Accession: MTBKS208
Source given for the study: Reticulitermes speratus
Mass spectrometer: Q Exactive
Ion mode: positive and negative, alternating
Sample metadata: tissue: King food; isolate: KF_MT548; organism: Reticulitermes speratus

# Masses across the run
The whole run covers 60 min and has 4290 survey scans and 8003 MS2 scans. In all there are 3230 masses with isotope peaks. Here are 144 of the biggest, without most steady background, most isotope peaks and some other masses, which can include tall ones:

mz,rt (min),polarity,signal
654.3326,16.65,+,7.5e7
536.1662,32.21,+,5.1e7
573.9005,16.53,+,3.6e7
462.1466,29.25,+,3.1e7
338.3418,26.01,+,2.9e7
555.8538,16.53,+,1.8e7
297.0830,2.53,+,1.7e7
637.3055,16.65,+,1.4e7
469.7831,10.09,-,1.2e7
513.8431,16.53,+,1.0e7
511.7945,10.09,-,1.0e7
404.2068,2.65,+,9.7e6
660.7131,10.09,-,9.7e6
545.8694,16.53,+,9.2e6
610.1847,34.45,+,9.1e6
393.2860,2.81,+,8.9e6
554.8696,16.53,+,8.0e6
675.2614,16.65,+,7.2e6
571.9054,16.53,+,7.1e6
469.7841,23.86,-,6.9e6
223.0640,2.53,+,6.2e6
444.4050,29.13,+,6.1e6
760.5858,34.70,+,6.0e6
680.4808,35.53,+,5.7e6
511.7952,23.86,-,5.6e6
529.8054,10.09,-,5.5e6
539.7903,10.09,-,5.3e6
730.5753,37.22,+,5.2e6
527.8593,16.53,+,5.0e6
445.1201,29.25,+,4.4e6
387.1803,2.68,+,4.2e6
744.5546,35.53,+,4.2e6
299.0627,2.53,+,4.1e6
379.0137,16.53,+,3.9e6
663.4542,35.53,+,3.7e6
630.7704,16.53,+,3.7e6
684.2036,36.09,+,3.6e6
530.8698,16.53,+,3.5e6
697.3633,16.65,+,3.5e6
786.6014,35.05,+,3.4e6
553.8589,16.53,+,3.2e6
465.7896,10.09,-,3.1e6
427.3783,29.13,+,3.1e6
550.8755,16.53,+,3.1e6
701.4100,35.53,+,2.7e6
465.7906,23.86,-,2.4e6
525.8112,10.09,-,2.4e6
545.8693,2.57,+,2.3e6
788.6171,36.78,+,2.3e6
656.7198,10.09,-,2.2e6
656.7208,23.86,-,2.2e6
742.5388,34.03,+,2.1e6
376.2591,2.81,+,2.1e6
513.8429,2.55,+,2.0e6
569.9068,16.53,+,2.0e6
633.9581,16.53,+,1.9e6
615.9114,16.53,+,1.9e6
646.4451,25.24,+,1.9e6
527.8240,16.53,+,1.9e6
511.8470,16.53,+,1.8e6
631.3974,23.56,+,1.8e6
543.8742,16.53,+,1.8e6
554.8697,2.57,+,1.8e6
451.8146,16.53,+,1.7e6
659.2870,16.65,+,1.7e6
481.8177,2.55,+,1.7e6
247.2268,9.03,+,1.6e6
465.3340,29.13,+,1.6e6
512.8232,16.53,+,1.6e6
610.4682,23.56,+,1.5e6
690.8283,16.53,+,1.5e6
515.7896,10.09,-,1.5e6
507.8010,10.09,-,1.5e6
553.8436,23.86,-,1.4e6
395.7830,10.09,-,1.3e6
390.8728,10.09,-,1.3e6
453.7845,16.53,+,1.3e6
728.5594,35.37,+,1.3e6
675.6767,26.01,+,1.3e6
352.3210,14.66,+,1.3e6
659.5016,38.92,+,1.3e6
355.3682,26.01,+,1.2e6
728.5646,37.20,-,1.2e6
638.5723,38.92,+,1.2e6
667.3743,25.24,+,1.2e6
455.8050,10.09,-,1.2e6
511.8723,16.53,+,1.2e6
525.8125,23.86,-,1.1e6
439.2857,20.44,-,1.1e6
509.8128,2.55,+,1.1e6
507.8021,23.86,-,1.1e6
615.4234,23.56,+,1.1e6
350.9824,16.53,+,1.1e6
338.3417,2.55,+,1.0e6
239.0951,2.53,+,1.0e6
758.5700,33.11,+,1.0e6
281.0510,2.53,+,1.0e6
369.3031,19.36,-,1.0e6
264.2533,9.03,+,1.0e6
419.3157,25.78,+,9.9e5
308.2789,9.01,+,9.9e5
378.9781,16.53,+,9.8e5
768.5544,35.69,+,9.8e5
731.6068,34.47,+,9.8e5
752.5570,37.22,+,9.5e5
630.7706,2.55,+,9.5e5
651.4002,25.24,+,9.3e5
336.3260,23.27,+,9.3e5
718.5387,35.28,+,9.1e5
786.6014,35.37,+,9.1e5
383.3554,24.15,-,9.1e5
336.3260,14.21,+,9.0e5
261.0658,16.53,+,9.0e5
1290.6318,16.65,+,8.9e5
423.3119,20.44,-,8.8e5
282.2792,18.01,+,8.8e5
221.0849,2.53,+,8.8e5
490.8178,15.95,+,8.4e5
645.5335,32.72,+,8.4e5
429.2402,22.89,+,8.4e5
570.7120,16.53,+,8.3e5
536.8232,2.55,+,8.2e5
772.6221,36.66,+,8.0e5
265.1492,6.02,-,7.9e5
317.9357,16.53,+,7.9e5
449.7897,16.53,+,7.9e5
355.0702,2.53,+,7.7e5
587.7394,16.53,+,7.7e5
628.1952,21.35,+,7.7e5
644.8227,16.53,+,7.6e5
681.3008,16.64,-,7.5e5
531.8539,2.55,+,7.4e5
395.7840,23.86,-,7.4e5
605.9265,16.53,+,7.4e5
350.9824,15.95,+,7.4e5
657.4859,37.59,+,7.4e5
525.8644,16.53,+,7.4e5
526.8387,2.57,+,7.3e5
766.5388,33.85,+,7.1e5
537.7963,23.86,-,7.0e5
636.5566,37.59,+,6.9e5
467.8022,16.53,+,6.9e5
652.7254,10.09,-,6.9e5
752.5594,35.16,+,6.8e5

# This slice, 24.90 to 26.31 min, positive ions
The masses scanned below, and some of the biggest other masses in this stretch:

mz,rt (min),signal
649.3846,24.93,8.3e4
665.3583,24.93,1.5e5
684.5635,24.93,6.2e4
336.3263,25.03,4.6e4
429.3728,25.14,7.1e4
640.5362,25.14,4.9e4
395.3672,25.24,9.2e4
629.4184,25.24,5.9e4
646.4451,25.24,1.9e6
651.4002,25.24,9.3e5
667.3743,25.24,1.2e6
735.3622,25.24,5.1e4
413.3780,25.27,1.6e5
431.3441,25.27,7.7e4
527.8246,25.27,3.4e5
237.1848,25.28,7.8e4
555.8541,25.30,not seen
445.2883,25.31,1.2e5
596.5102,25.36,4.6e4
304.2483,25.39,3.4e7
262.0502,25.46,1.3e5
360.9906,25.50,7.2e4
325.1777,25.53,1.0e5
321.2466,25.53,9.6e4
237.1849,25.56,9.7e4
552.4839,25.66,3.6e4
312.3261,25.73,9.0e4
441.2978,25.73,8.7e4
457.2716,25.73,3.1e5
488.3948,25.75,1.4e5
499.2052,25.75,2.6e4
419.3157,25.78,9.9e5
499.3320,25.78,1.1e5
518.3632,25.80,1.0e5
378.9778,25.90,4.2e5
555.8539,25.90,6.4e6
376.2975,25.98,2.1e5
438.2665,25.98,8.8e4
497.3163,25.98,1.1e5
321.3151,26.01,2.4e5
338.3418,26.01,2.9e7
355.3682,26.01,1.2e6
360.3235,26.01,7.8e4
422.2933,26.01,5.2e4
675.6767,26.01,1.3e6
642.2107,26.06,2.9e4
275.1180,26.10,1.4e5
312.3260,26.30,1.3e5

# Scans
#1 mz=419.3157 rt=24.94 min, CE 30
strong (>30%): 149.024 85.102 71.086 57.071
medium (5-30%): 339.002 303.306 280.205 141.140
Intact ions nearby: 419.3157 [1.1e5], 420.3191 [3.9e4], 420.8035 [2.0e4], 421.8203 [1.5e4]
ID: Likely formula C26H42O4 ([M+H]+, ion C26H43O4+).
Fragment ions:
- 57.071: C4H9+
- 71.086: C5H11+
- 85.102: C6H13+
- 149.024: C8H5O3+
- 280.205: C17H28O3+•
- 303.306: C22H39+

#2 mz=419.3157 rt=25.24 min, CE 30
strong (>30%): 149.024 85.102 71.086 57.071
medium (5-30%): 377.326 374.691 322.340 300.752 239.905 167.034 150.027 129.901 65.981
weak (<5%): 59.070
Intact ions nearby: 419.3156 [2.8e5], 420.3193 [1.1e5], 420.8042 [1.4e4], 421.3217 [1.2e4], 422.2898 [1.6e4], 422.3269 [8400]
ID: Likely formula C26H42O4 ([M+H]+, ion C26H43O4+). Class: Benzene and substituted derivatives.
Fragment ions:
- 57.071: C4H9+
- 71.086: C5H11+
- 85.102: C6H13+
- 149.024: C8H5O3+
- 167.034: C8H7O4+

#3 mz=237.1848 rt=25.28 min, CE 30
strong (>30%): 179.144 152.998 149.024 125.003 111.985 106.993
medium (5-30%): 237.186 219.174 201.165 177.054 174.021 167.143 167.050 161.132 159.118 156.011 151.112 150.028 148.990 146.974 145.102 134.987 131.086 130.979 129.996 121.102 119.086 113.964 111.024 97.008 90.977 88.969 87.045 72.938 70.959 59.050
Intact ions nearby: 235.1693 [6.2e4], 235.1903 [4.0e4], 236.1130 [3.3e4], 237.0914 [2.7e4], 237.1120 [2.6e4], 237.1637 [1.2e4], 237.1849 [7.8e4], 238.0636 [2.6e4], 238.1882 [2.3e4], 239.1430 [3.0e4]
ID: Tentative composition C15H25O2+. This spectrum alone may not be enough to confirm it. Some main peaks are unassigned, so the spectrum may be mixed.

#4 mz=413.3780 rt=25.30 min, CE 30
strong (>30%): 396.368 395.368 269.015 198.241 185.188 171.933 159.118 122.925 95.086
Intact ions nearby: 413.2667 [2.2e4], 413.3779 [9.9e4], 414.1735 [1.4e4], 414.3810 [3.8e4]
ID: Tentative composition C29H49O+. Some main peaks are unassigned, so the spectrum may be mixed.

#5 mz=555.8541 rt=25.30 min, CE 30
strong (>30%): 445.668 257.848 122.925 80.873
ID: Likely inorganic or metal-containing ion.

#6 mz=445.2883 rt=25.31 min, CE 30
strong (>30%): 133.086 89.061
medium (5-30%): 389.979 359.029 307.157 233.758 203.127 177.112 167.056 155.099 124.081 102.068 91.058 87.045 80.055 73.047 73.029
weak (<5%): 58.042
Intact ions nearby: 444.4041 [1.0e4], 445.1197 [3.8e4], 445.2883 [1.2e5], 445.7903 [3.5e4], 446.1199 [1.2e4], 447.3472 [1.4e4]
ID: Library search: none. No formula scored well.

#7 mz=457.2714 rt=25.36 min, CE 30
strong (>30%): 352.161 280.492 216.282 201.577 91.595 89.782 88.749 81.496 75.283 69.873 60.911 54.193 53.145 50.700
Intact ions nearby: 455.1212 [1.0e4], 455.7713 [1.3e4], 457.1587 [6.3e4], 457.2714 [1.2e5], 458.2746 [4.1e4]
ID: This mass peaks at the same time as that of scan 1, and the two masses fit one molecule, C26H42O4, as [M+H]+ there and [M+K]+ here. The ion is then C26H42KO4+.

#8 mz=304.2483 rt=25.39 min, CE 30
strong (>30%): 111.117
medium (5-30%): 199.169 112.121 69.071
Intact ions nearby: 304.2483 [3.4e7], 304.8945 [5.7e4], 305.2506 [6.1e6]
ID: [M+NH4]+ of C16H30O4, probably 2,2,4-Trimethyl-1,3-pentadienol diisobutyrate, CC(C)C(=O)OCC(C)(C)C(OC(=O)C(C)C)C(C)C.
Fragment ions:
- 69.071: C5H9+
- 111.117: C8H15+
- 199.169: C12H23O2+
Candidates for C16H30O4 [M+NH4]+, with the chance of each:
- 0.87 2,2,4-Trimethyl-1,3-pentadienol diisobutyrate, CC(C)C(=O)OCC(C)(C)C(OC(=O)C(C)C)C(C)C
- 0.04 (3-butanoyloxy-2,2,4-trimethylpentyl) butanoate, CCCC(=O)OCC(C)(C)C(OC(=O)CCC)C(C)C
- 0.09 not listed

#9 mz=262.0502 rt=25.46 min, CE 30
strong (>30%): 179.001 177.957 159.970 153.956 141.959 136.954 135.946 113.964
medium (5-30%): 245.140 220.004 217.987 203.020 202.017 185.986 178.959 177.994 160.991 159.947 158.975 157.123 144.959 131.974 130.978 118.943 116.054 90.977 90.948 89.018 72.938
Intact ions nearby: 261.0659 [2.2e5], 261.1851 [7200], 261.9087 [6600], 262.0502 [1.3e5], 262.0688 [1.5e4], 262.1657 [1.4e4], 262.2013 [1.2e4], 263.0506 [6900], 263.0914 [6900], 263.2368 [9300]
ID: Likely inorganic or metal-containing ion.

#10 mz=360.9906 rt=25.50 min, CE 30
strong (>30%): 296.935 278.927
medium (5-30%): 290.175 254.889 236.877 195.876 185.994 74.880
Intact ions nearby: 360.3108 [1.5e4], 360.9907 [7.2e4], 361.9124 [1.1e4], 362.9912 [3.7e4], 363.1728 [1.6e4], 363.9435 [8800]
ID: Likely inorganic or metal-containing ion.

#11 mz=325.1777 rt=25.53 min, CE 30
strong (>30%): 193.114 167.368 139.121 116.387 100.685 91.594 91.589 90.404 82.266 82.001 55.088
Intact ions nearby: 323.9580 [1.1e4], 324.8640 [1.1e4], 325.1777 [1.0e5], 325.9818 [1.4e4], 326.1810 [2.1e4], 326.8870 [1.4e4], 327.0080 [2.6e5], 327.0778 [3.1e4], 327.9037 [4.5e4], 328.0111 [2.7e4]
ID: Composition C16H30KO4+; not identified further. Another ion of the same compound would help confirm this. Some main peaks are unassigned, so the spectrum may be mixed.

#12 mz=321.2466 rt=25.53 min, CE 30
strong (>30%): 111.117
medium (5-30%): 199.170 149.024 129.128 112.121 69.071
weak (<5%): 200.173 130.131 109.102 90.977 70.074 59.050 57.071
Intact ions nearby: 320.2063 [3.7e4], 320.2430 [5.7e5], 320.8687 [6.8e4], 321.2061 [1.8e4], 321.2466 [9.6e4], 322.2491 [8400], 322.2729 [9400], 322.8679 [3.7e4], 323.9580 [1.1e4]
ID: Likely formula C16H30O5 ([M+NH4]+, ion C16H34NO5+). The selected precursor is its M+1 isotope peak.

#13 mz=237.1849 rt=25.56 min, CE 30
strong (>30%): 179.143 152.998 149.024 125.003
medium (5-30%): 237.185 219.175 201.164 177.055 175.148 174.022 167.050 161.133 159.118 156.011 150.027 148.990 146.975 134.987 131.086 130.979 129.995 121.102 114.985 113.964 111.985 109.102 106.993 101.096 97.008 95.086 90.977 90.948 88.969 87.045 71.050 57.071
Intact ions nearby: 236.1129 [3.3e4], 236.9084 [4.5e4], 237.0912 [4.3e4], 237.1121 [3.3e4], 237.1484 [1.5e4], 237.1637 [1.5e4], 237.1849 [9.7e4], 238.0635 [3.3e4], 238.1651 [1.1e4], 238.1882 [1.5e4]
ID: Tentative composition C15H25O2+. This spectrum alone may not be enough to confirm it. Some main peaks are unassigned, so the spectrum may be mixed. The spectrum may be mixed.

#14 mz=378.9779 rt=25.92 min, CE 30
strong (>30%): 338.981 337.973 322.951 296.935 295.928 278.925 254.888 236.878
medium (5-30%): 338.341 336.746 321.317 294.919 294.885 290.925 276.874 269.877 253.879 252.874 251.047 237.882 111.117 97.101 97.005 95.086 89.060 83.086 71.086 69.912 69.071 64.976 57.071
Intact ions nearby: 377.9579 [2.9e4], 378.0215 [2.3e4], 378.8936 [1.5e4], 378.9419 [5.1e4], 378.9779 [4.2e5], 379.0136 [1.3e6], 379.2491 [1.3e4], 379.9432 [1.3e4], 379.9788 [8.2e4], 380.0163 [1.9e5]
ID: Likely inorganic or metal-containing ion. The spectrum may be mixed.

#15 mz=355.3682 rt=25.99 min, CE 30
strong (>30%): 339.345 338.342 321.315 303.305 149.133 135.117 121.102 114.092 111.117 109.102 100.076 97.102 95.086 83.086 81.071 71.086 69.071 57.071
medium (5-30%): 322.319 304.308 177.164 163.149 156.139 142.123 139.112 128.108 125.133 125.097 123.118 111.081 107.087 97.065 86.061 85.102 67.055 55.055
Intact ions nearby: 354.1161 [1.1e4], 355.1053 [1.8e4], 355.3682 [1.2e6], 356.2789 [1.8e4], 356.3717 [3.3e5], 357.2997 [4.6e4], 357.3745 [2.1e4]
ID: A weak lead: FA 22:1 amide, C22H43NO, [M+NH4]+.
Fragment ions:
- 55.055: C4H7+
- 57.071: C4H9+
- 67.055: C5H7+
- 69.071: C5H9+
- 71.086: C5H11+
- 81.071: C6H9+
- 83.086: C6H11+
- 85.102: C6H13+
- 86.061: C4H8NO+
- 95.086: C7H11+
- 97.065: C6H9O+
- 97.102: C7H13+
- 100.076: C5H10NO+
- 107.087: C8H11+
- 109.102: C8H13+
- 111.081: C7H11O+
- 111.117: C8H15+
- 114.092: C6H12NO+
- 121.102: C9H13+
- 123.118: C9H15+
- 125.097: C8H13O+
- 125.133: C9H17+
- 128.108: C7H14NO+
- 135.117: C10H15+
- 139.112: C9H15O+
- 142.123: C8H16NO+
- 149.133: C11H17+
- 156.139: C9H18NO+
- 163.149: C12H19+
- 177.164: C13H21+
- 338.342: C22H44NO+ (NH3 lost)

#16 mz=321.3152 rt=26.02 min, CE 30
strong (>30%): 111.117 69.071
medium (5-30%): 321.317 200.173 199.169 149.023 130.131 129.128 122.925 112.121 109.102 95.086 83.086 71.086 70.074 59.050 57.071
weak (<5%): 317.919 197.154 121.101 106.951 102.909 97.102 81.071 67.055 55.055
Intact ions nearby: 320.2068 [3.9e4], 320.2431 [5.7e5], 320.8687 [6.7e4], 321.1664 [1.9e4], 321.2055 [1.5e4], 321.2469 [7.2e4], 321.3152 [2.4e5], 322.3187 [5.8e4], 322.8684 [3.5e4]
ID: Appears at about the same time as scan 15, and together they fit one molecule, C22H43NO, as [M+NH4]+ there and [M+H-NH3]+ here. So this ion is probably C22H41O+.
Fragment ions:
- 57.071: C4H9+
- 59.050: C3H7O+
- 69.071: C5H9+
- 71.086: C5H11+
- 83.086: C6H11+
- 95.086: C7H11+
- 97.102: C7H13+
- 109.102: C8H13+
- 111.117: C8H15+
- 129.128: C8H17O+
- 321.317: C22H41O+ precursor

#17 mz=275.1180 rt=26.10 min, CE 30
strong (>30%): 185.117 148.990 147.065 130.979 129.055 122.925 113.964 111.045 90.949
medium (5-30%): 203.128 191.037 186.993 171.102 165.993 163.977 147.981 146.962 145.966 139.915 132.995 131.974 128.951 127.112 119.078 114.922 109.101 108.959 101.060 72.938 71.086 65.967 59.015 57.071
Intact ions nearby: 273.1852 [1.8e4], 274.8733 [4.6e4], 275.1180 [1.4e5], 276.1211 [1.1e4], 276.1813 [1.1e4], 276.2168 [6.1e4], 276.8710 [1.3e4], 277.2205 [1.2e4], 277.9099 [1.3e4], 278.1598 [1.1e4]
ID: Probably not a sample metabolite as such: iron adduct ion, FeC11H25NO3+.

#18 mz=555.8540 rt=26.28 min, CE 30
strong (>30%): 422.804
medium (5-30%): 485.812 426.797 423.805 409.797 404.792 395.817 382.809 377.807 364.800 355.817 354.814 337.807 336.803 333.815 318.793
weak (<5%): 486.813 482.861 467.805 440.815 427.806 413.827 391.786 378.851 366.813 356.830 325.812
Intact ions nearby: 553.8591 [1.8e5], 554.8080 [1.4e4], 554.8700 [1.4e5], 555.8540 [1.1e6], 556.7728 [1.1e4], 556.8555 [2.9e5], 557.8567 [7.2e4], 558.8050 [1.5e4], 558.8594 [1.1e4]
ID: Likely inorganic or metal-containing ion.

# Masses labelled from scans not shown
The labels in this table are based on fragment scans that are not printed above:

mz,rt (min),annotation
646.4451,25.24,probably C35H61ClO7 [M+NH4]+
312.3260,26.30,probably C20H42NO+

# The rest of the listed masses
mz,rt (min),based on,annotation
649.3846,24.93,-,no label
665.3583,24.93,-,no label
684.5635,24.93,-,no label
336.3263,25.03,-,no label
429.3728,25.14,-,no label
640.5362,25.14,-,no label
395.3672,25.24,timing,probably an in-source fragment of the molecule that gives 413.3780 (tentatively C29H49O+)
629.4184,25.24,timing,probably [M+H]+ of the molecule that gives 646.4451 (C35H61ClO7)
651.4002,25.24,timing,probably [M+Na]+ of the molecule that gives 646.4451 (C35H61ClO7)
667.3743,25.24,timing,probably [M+K]+ of the molecule that gives 646.4451 (C35H61ClO7)
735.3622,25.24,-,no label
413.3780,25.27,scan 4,tentatively C29H49O+ (the spectrum may be mixed)
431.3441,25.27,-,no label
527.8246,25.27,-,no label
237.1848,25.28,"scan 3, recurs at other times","tentatively C15H25O2+ (the spectrum may be mixed) (perhaps background, or a peak's tail)"
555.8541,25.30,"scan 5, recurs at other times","probably an inorganic or metal-containing ion (not in the survey scan, so doubtful) (perhaps background, or a peak's tail)"
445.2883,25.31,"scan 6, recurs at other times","no label (perhaps background, or a peak's tail)"
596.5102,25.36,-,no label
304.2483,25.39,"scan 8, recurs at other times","likely 2,2,4-Trimethyl-1,3-pentadienol diisobutyrate, C16H30O4 [M+NH4]+, usually a lab contaminant (perhaps background, or a peak's tail)"
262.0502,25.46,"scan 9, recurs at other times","probably an inorganic or metal-containing ion (perhaps background, or a peak's tail)"
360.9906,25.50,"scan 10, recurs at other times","probably an inorganic or metal-containing ion (perhaps background, or a peak's tail)"
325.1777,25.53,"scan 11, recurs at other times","probably C16H30KO4+ (the spectrum may be mixed) (perhaps background, or a peak's tail)"
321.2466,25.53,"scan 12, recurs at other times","perhaps an isotope peak of C16H34NO5+ (perhaps background, or a peak's tail)"
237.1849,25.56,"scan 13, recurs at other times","tentatively C15H25O2+ (the spectrum may be mixed) (perhaps background, or a peak's tail)"
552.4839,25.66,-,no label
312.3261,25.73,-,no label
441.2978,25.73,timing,probably [M+Na]+ of the molecule that gives 419.3157 (C26H42O4)
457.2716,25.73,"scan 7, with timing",probably [M+K]+ of the molecule that gives 419.3157 (C26H42O4)
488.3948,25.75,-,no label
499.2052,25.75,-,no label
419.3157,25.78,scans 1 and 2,probably C26H42O4 [M+H]+
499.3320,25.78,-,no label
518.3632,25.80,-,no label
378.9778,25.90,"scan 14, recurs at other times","probably an inorganic or metal-containing ion (perhaps background, or a peak's tail)"
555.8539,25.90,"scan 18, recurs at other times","probably an inorganic or metal-containing ion (perhaps background, or a peak's tail)"
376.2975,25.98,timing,"probably [M+K]+ of the molecule that gives 355.3682 (tentatively FA 22:1 amide), usually a lab contaminant"
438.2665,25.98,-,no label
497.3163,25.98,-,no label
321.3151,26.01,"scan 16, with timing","probably [M+H-NH3]+ of the molecule that gives 355.3682 (tentatively FA 22:1 amide), usually a lab contaminant"
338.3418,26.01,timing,"probably [M+H]+ of the molecule that gives 355.3682 (tentatively FA 22:1 amide), usually a lab contaminant"
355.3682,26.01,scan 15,"tentatively FA 22:1 amide, C22H43NO [M+NH4]+, usually a lab contaminant"
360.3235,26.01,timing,"probably [M+Na]+ of the molecule that gives 355.3682 (tentatively FA 22:1 amide), usually a lab contaminant"
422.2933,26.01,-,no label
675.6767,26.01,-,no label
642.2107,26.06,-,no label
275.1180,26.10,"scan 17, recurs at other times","probably an iron adduct ion (perhaps background, or a peak's tail)"

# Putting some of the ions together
- At 25.24 min, 4 masses probably come from one molecule, C35H61ClO7: 646.4451 [M+NH4]+, 629.4184 [M+H]+, 651.4002 [M+Na]+ and 667.3743 [M+K]+.
- At 25.78 min, 3 masses probably come from one molecule, C26H42O4: 419.3157 [M+H]+, 441.2978 [M+Na]+ and 457.2716 [M+K]+.
- At 26.01 min, 5 masses probably come from one molecule, tentatively FA 22:1 amide (C22H43NO), usually a lab contaminant: 355.3682 [M+NH4]+, 338.3418 [M+H]+, 360.3235 [M+Na]+, 376.2975 [M+K]+ and 321.3151 [M+H-NH3]+.